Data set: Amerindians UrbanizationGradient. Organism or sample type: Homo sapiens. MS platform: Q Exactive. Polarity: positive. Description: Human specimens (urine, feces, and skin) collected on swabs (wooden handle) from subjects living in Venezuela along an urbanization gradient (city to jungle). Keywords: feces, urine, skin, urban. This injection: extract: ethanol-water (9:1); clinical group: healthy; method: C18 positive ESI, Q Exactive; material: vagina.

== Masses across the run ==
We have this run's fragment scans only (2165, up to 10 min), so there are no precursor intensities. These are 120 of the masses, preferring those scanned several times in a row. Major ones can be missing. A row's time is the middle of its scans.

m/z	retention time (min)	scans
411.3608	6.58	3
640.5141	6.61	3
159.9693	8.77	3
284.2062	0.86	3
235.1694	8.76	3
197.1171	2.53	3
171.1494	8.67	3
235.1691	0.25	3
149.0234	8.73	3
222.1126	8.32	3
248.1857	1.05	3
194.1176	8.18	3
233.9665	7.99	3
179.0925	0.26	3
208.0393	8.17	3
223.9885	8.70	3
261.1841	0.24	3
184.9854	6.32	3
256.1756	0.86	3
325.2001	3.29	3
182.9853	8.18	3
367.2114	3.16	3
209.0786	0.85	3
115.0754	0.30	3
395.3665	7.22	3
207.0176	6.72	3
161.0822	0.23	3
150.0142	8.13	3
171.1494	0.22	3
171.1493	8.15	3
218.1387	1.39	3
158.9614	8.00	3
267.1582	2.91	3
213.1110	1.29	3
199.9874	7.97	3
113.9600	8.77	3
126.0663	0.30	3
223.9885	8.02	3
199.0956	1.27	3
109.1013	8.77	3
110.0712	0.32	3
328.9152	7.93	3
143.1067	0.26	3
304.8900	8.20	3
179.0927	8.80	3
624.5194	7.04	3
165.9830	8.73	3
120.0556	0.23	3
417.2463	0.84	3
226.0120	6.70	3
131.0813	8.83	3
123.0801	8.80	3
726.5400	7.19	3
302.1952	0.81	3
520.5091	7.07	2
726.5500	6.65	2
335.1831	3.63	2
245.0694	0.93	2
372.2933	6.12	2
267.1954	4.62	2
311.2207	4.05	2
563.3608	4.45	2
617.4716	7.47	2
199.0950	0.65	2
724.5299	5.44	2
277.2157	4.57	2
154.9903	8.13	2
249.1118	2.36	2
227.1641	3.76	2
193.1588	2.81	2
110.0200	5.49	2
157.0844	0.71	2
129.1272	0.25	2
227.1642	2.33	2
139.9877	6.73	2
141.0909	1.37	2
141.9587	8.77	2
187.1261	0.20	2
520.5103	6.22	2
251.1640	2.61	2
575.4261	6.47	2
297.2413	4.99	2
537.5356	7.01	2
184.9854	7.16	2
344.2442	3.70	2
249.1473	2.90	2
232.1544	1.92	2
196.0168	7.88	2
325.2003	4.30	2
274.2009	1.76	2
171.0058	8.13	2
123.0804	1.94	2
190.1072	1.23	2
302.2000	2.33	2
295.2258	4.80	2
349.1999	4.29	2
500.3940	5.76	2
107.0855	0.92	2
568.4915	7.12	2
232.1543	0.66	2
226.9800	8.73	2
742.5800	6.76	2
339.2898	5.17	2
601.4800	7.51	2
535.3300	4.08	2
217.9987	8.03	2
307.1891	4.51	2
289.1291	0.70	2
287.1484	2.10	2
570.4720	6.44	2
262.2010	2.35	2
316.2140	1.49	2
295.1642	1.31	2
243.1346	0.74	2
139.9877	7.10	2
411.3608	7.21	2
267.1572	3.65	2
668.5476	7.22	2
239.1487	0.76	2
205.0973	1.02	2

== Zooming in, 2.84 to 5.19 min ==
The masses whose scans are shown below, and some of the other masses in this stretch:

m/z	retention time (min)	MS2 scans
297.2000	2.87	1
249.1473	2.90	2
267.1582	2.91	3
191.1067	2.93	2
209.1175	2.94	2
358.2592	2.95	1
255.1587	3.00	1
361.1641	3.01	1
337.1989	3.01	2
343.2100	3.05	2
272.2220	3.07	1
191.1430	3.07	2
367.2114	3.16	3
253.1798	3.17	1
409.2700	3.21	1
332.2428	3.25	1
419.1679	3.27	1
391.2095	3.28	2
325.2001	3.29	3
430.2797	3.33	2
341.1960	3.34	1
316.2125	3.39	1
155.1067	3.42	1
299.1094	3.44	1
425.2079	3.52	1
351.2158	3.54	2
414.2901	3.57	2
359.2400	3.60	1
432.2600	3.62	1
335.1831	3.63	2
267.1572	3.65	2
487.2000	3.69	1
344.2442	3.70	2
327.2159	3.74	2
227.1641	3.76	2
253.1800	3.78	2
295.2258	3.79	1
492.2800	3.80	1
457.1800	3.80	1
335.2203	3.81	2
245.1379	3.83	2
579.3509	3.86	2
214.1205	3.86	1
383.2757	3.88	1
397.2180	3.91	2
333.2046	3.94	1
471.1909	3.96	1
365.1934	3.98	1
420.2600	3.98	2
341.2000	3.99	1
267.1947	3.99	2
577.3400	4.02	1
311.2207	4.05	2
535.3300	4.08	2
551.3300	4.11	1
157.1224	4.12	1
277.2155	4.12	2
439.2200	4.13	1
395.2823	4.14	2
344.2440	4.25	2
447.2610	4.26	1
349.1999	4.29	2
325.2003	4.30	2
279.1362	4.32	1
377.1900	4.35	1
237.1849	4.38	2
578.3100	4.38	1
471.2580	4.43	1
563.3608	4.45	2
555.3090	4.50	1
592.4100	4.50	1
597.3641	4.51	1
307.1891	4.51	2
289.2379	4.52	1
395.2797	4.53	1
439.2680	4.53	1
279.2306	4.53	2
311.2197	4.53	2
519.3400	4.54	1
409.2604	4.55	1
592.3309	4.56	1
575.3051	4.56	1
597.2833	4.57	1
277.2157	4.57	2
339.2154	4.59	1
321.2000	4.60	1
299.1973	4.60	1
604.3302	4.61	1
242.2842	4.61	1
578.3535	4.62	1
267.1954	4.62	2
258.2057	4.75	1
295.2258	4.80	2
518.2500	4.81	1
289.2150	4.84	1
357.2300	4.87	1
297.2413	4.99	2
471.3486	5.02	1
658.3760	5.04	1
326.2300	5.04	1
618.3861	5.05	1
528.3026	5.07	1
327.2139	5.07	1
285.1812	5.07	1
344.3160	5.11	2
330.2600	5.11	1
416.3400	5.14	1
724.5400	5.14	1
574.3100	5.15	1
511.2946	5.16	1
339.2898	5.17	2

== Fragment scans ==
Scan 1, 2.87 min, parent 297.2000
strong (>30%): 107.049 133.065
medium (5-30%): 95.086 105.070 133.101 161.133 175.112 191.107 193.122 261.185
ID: By mass alone: 161.133 C12H17+, 105.070 C8H9+, 95.086 C7H11+.

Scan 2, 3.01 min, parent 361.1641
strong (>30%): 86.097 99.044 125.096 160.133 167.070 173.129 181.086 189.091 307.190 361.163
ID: Possibly a dimer of the ion at 181.086. By mass alone: 86.097 C5H12N+. Possible markers: 86.097 (leucine or isoleucine immonium).

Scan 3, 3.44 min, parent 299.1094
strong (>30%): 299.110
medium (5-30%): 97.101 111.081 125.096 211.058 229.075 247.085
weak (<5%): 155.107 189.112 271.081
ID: Tentative composition C12H20NaO7+. Estimated probability 0.90.
Assigned peaks:
  299.110 C12H20NaO7+ precursor
  211.058 C8H12NaO5+
  189.112 C9H17O4+
  155.107 C9H15O2+
  111.081 C7H11O+
  97.101 C7H13+

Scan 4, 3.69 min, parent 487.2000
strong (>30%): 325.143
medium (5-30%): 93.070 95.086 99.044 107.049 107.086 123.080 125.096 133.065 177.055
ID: By mass alone: 107.086 C8H11+, 95.086 C7H11+, 93.070 C7H9+. Ranked ion formulas (unconfirmed): C23H35O9S+, score 0.29.

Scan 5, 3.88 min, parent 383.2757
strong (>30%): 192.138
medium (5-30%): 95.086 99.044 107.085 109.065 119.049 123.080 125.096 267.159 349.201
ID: By mass alone: 107.085 C8H11+, 95.086 C7H11+.

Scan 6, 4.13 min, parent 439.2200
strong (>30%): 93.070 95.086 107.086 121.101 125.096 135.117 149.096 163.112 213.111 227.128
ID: By mass alone: 135.117 C10H15+, 107.086 C8H11+, 95.086 C7H11+, 93.070 C7H9+.

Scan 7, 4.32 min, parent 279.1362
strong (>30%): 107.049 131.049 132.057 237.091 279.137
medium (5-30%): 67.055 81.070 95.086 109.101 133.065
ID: Tentative composition C19H19O2+. Estimated probability 0.68.
Assigned peaks:
  279.137 C19H19O2+ precursor
  237.091 C16H13O2+
  133.065 C9H9O+
  132.057 C9H8O+•
  131.049 C9H7O+
  109.101 C8H13+
  107.049 C7H7O+
  95.086 C7H11+
  81.070 C6H9+
  67.055 C5H7+

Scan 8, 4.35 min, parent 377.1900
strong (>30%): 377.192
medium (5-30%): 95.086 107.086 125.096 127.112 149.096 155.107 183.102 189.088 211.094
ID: By mass alone: 107.086 C8H11+, 95.086 C7H11+.

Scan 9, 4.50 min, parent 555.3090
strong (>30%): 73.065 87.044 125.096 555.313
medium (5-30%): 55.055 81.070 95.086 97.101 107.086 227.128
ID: By mass alone: 107.086 C8H11+, 97.101 C7H13+, 95.086 C7H11+, 87.044 C4H7O2+, 81.070 C6H9+, 73.065 C4H9O+, 55.055 C4H7+. Ranked ion formulas (unconfirmed): C36H43O5+, score 0.19.

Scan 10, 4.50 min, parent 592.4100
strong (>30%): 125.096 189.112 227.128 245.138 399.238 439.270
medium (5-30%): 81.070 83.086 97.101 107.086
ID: By mass alone: 107.086 C8H11+, 97.101 C7H13+, 83.086 C6H11+, 81.070 C6H9+. Ranked ion formulas (unconfirmed): C36H54N3O4+, score 0.09.

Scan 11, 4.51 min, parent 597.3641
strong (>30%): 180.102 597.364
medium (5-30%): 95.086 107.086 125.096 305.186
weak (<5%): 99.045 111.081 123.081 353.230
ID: Tentatively Stercobilinogen, CCC1C(=O)NC(Cc2[nH]c(Cc3[nH]c(CC4NC(=O)C(C)C4CC)c(C)c3CCC(=O)O)c(CCC(=O)O)c2C)C1C (C33H48N4O6, [M+H]+). This scan alone may not settle the call. Estimated probability 0.66.
Chance of each structure for C33H48N4O6 [M+H]+:
  Stercobilinogen, CCC1C(=O)NC(Cc2[nH]c(Cc3[nH]c(CC4NC(=O)C(C)C4CC)c(C)c3CCC(=O)O)c(CCC(=O)O)c2C)C1C: 66%
  something else: 34%
Assigned peaks:
  597.364 C33H49N4O6+ precursor
  305.186 C17H25N2O3+
  180.102 C10H14NO2+
  111.081 C7H11O+
  107.086 C8H11+
  99.045 C5H7O2+
  95.086 C7H11+

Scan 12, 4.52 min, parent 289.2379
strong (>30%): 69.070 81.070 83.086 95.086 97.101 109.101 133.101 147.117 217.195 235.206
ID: Likely formula C16H32O4 ([M+H]+, ion C16H33O4+). Estimated probability 0.99.
Chance of each structure for C16H32O4 [M+H]+:
  10,16-dihydroxyhexadecanoic acid, O=C(O)CCCCCCCCC(O)CCCCCCO: 13%
  9,16-dihydroxy-palmitic acid, O=C(O)CCCCCCCC(O)CCCCCCCO: 5%
  11,16-dihydroxyhexadecanoic acid, O=C(O)CCCCCCCCCC(O)CCCCCO: 3%
  something else: 79%
Assigned peaks:
  235.206 C16H27O+
  217.195 C16H25+
  147.117 C11H15+
  109.101 C8H13+
  97.101 C7H13+
  95.086 C7H11+
  83.086 C6H11+
  81.070 C6H9+
  69.070 C5H9+

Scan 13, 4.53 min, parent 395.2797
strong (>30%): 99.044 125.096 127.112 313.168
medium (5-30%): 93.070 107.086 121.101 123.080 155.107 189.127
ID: Tentative composition C23H39O5+. Another ion of the same compound would help confirm this. Estimated probability 0.89.
Assigned peaks:
  189.127 C13H17O+
  155.107 C9H15O2+
  127.112 C8H15O+
  107.086 C8H11+
  99.044 C5H7O2+
  93.070 C7H9+

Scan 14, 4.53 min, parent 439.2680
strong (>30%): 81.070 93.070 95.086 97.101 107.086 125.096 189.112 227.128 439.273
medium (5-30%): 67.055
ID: By mass alone: 107.086 C8H11+, 97.101 C7H13+, 95.086 C7H11+, 93.070 C7H9+, 81.070 C6H9+, 67.055 C5H7+. Ranked ion formulas (unconfirmed): C24H39O7+, score 0.47.

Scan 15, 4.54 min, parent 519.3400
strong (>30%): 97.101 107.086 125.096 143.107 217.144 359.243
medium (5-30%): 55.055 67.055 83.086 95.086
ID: By mass alone: 107.086 C8H11+, 97.101 C7H13+, 95.086 C7H11+, 83.086 C6H11+, 67.055 C5H7+, 55.055 C4H7+. Ranked ion formulas (unconfirmed): C29H47N2O6+, score 0.27.

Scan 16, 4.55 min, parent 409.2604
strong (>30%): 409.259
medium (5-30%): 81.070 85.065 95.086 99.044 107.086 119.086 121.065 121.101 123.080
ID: By mass alone: 119.086 C9H11+, 107.086 C8H11+, 95.086 C7H11+, 81.070 C6H9+. Ranked ion formulas (unconfirmed): C23H37O6+, score 0.29. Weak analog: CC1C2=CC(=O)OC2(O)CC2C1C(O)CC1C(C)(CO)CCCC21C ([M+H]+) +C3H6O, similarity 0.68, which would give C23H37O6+.

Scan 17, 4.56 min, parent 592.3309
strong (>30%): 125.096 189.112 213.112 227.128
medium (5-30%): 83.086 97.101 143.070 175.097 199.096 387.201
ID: Tentative composition C28H50NO12+.
Assigned peaks:
  387.201 C19H31O8+
  227.128 C12H19O4+
  213.112 C11H17O4+
  199.096 C10H15O4+
  189.112 C9H17O4+
  175.097 C8H15O4+
  143.070 C7H11O3+
  97.101 C7H13+
  83.086 C6H11+

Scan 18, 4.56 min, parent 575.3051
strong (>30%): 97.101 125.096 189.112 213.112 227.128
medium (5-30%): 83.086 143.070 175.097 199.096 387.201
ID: Tentative composition C28H47O12+.
Assigned peaks:
  387.201 C19H31O8+
  227.128 C12H19O4+
  213.112 C11H17O4+
  199.096 C10H15O4+
  189.112 C9H17O4+
  175.097 C8H15O4+
  143.070 C7H11O3+
  97.101 C7H13+
  83.086 C6H11+

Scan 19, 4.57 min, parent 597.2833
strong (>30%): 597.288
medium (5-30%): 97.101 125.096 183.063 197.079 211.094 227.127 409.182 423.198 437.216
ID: By mass alone: 97.101 C7H13+.

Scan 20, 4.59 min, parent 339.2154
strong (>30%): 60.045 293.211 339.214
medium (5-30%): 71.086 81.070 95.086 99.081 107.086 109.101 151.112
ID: Tentative composition C19H31O5+. This scan alone may not settle the call. Estimated probability 0.85.
Assigned peaks:
  339.214 C19H31O5+ precursor
  293.211 C18H29O3+
  151.112 C10H15O+
  109.101 C8H13+
  107.086 C8H11+
  99.081 C6H11O+
  95.086 C7H11+
  81.070 C6H9+
  71.086 C5H11+

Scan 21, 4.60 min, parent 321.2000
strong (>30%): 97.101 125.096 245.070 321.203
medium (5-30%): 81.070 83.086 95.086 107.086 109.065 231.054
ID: By mass alone: 107.086 C8H11+, 97.101 C7H13+, 95.086 C7H11+, 83.086 C6H11+, 81.070 C6H9+.

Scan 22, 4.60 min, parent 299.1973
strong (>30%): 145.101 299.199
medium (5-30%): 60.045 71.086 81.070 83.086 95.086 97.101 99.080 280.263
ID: Tentative composition C18H28NaO2+. Another ion of the same compound would help confirm this. Estimated probability 0.89.
Assigned peaks:
  299.199 C18H28NaO2+ precursor
  145.101 C11H13+
  99.080 C6H11O+
  97.101 C7H13+
  95.086 C7H11+
  83.086 C6H11+
  81.070 C6H9+
  71.086 C5H11+

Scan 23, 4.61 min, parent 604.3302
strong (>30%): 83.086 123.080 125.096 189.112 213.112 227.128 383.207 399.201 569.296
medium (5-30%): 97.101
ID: Precursor loses H2O + NH3 to 569.296. By mass alone: 97.101 C7H13+, 83.086 C6H11+. Ranked ion formulas (unconfirmed): C29H50NO12+, score 0.15.

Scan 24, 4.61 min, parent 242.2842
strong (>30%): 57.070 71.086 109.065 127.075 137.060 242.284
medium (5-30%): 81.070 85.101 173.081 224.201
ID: Ion formula C16H36N+; adduct and structure open.

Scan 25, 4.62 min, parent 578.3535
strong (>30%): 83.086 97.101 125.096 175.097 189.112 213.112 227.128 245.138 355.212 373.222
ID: Tentative composition C28H52NO11+.
Assigned peaks:
  373.222 C19H33O7+
  355.212 C19H31O6+
  245.138 C12H21O5+
  227.128 C12H19O4+
  213.112 C11H17O4+
  189.112 C9H17O4+
  175.097 C8H15O4+
  97.101 C7H13+
  83.086 C6H11+

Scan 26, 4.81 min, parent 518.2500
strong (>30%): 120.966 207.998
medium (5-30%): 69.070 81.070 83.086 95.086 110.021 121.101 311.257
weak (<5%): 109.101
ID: A weak lead: LPS 16:1, C22H42NO9P, [M+Na]+. Estimated probability 0.56.
Assigned peaks:
  207.998 C3H8NNaO6P+
  110.021 C3H5NNaO2+
  109.101 C8H13+
  95.086 C7H11+
  83.086 C6H11+
  81.070 C6H9+
  69.070 C5H9+

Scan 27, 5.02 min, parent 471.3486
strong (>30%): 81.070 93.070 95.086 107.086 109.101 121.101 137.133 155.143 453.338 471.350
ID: Likely formula C30H46O4 ([M+H]+, ion C30H47O4+). Estimated probability 0.81.
Chance of each structure for C30H46O4 [M+H]+:
  CC(C)C(=O)CCC(C)C1CCC2(C)C3=C(C(=O)CC12C)C1(C)CCC(O)C(C)(C)C1CC3=O: 11%
  11-Keto-beta-boswellic acid, CC1CCC2(C)CCC3(C)C(=CC(=O)C4C5(C)CCC(O)C(C)(C(=O)O)C5CCC43C)C2C1C: 4%
  something else: 85%
Assigned peaks:
  471.350 C30H47O4+ precursor
  453.338 C30H45O3+
  155.143 C10H19O+
  137.133 C10H17+
  109.101 C8H13+
  107.086 C8H11+
  95.086 C7H11+
  93.070 C7H9+
  81.070 C6H9+

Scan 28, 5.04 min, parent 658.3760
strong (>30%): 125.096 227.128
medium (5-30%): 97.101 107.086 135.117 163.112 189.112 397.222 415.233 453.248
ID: By mass alone: 135.117 C10H15+, 107.086 C8H11+, 97.101 C7H13+. Ranked ion formulas (unconfirmed): C33H56NO12+, score 0.08.

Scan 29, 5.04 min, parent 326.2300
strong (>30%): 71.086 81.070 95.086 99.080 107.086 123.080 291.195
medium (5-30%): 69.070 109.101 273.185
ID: By mass alone: 109.101 C8H13+, 107.086 C8H11+, 95.086 C7H11+, 81.070 C6H9+, 71.086 C5H11+, 69.070 C5H9+.

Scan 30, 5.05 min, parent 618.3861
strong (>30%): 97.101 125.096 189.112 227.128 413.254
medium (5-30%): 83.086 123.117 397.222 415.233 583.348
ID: Tentative composition C31H56NO11+.
Assigned peaks:
  583.348 C31H51O10+
  415.233 C21H35O8+
  413.254 C22H37O7+
  397.222 C21H33O7+
  227.128 C12H19O4+
  189.112 C9H17O4+
  123.117 C9H15+
  97.101 C7H13+
  83.086 C6H11+

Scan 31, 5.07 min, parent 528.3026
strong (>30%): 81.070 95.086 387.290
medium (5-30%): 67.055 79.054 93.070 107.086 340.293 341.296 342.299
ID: Tentative composition C24H42N5O8+. The call may need more than this one scan. Estimated probability 0.69.
Assigned peaks:
  387.290 C23H37N3O2+•
  341.296 C23H37N2+
  107.086 C8H11+
  95.086 C7H11+
  93.070 C7H9+
  81.070 C6H9+
  79.054 C6H7+
  67.055 C5H7+

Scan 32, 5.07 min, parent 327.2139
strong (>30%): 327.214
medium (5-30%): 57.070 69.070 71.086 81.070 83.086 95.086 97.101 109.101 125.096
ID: Tentative composition C16H32NaO5+. Estimated probability 0.78.
Assigned peaks:
  327.214 C16H32NaO5+ precursor
  109.101 C8H13+
  97.101 C7H13+
  95.086 C7H11+
  83.086 C6H11+
  81.070 C6H9+
  71.086 C5H11+
  69.070 C5H9+
  57.070 C4H9+

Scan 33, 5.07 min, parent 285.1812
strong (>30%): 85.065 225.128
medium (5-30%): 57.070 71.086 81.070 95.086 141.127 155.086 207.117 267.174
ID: By mass alone: 95.086 C7H11+, 81.070 C6H9+, 71.086 C5H11+, 57.070 C4H9+.

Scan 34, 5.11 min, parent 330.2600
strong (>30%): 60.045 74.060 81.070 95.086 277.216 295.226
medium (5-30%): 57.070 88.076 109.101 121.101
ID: By mass alone: 109.101 C8H13+, 95.086 C7H11+, 88.076 C4H10NO+, 81.070 C6H9+, 74.060 C3H8NO+, 60.045 C2H6NO+, 57.070 C4H9+.

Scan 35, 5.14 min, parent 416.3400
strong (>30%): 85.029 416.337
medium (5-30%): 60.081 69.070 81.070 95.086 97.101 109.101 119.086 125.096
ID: A weak lead: CAR 16:0;O, C23H45NO5, [M+H]+. Estimated probability 0.51.
Assigned peaks:
  416.337 C23H46NO5+ precursor
  119.086 C9H11+
  109.101 C8H13+
  97.101 C7H13+
  95.086 C7H11+
  85.029 C4H5O2+
  81.070 C6H9+
  69.070 C5H9+
  60.081 C3H10N+

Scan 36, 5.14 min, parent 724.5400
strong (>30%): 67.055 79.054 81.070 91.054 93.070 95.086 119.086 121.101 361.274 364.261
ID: By mass alone: 119.086 C9H11+, 95.086 C7H11+, 93.070 C7H9+, 91.054 C7H7+, 81.070 C6H9+, 79.054 C6H7+, 67.055 C5H7+. Possible markers: 91.054 (benzyl or tropylium). Ranked ion formulas (unconfirmed): C41H74NO9+, score 0.15.

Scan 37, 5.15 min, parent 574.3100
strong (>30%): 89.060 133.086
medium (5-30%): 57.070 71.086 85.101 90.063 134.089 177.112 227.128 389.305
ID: Tentative composition C28H49NO9P+. This scan alone may not settle the call. Estimated probability 0.68.
Assigned peaks:
  389.305 C25H41O3+
  227.128 C12H19O4+
  177.112 C8H17O4+
  89.060 C4H9O2+
  85.101 C6H13+
  71.086 C5H11+
  57.070 C4H9+

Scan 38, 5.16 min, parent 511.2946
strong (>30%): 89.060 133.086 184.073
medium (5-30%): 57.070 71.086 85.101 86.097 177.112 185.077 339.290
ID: By mass alone: 89.060 C4H9O2+, 86.097 C5H12N+, 85.101 C6H13+, 71.086 C5H11+, 57.070 C4H9+. Possible markers: 89.060 (polyethylene glycol unit).

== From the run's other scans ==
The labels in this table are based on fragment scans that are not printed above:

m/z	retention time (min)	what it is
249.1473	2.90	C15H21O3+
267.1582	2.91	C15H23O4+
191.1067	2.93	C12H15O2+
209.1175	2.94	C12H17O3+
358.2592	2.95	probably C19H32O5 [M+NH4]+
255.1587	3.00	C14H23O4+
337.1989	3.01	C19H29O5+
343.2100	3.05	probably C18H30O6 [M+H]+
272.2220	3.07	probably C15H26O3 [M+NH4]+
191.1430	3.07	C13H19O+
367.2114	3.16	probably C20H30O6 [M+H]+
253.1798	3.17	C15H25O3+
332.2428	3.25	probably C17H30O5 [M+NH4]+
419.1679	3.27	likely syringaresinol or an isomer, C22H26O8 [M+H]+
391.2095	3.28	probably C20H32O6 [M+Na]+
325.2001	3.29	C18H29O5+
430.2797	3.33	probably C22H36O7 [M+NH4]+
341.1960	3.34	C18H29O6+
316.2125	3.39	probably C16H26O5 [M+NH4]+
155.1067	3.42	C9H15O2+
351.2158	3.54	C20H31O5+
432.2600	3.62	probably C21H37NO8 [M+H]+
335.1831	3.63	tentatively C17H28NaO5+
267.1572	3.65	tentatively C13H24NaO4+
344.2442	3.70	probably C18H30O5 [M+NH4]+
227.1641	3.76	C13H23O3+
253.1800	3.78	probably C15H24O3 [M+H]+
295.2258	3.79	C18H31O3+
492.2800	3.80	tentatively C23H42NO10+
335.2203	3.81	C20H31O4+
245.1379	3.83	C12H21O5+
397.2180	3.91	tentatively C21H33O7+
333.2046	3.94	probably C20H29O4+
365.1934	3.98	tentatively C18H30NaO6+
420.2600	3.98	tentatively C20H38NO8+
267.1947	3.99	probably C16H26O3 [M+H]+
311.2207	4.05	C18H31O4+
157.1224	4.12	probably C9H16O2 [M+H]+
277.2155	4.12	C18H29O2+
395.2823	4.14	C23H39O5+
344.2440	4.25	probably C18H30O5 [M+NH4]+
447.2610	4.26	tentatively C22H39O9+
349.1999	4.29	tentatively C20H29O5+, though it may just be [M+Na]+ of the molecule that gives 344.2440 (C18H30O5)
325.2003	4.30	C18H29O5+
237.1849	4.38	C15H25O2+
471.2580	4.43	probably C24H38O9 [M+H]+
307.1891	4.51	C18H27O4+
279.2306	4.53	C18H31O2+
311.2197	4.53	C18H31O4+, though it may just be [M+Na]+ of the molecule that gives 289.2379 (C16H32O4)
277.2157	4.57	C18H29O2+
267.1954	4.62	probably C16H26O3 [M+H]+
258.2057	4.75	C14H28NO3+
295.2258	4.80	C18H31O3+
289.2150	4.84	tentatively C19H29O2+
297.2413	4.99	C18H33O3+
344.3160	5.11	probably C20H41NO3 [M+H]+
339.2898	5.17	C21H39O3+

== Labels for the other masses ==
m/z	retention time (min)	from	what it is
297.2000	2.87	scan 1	unassigned
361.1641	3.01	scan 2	unassigned
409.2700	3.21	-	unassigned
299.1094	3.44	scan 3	tentatively C12H20NaO7+
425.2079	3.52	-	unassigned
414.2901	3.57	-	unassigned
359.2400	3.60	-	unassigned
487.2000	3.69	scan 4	unassigned
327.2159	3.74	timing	probably [M+H]+ of the molecule that gives 344.2442 (C18H30O5)
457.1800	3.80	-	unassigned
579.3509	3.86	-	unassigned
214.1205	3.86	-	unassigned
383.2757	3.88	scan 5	unassigned
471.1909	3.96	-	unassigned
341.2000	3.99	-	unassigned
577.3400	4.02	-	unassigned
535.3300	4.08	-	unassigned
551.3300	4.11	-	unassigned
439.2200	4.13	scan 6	unassigned
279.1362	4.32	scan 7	tentatively C19H19O2+
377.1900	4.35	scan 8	unassigned
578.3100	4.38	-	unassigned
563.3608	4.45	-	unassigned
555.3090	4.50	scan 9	unassigned
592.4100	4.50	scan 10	unassigned
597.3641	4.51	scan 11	tentatively Stercobilinogen, C33H48N4O6 [M+H]+
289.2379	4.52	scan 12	probably C16H32O4 [M+H]+
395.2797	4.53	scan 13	tentatively C23H39O5+
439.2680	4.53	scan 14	unassigned
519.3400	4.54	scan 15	unassigned
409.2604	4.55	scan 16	unassigned
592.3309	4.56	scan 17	tentatively C28H50NO12+
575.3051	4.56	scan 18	tentatively C28H47O12+
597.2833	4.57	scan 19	unassigned
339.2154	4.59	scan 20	tentatively C19H31O5+
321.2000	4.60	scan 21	unassigned
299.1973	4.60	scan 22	tentatively C18H28NaO2+
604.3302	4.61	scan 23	unassigned
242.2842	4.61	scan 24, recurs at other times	probably C16H36N+ (perhaps background, or a peak's tail)
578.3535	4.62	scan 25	tentatively C28H52NO11+
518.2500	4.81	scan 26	tentatively LPS 16:1, C22H42NO9P [M+Na]+
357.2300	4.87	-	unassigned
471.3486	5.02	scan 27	probably C30H46O4 [M+H]+
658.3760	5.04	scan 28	unassigned
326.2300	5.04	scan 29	unassigned
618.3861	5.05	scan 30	tentatively C31H56NO11+
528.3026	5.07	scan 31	tentatively C24H42N5O8+
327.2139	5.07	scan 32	tentatively C16H32NaO5+
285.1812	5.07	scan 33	unassigned
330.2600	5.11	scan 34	unassigned
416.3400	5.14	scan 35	tentatively CAR 16:0;O, C23H45NO5 [M+H]+
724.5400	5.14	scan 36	unassigned
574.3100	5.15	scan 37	tentatively C28H49NO9P+
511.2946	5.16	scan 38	unassigned

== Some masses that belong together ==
- At 3.70 min, 2 masses probably come from one molecule, C18H30O5: 344.2442 [M+NH4]+ and 327.2159 [M+H]+.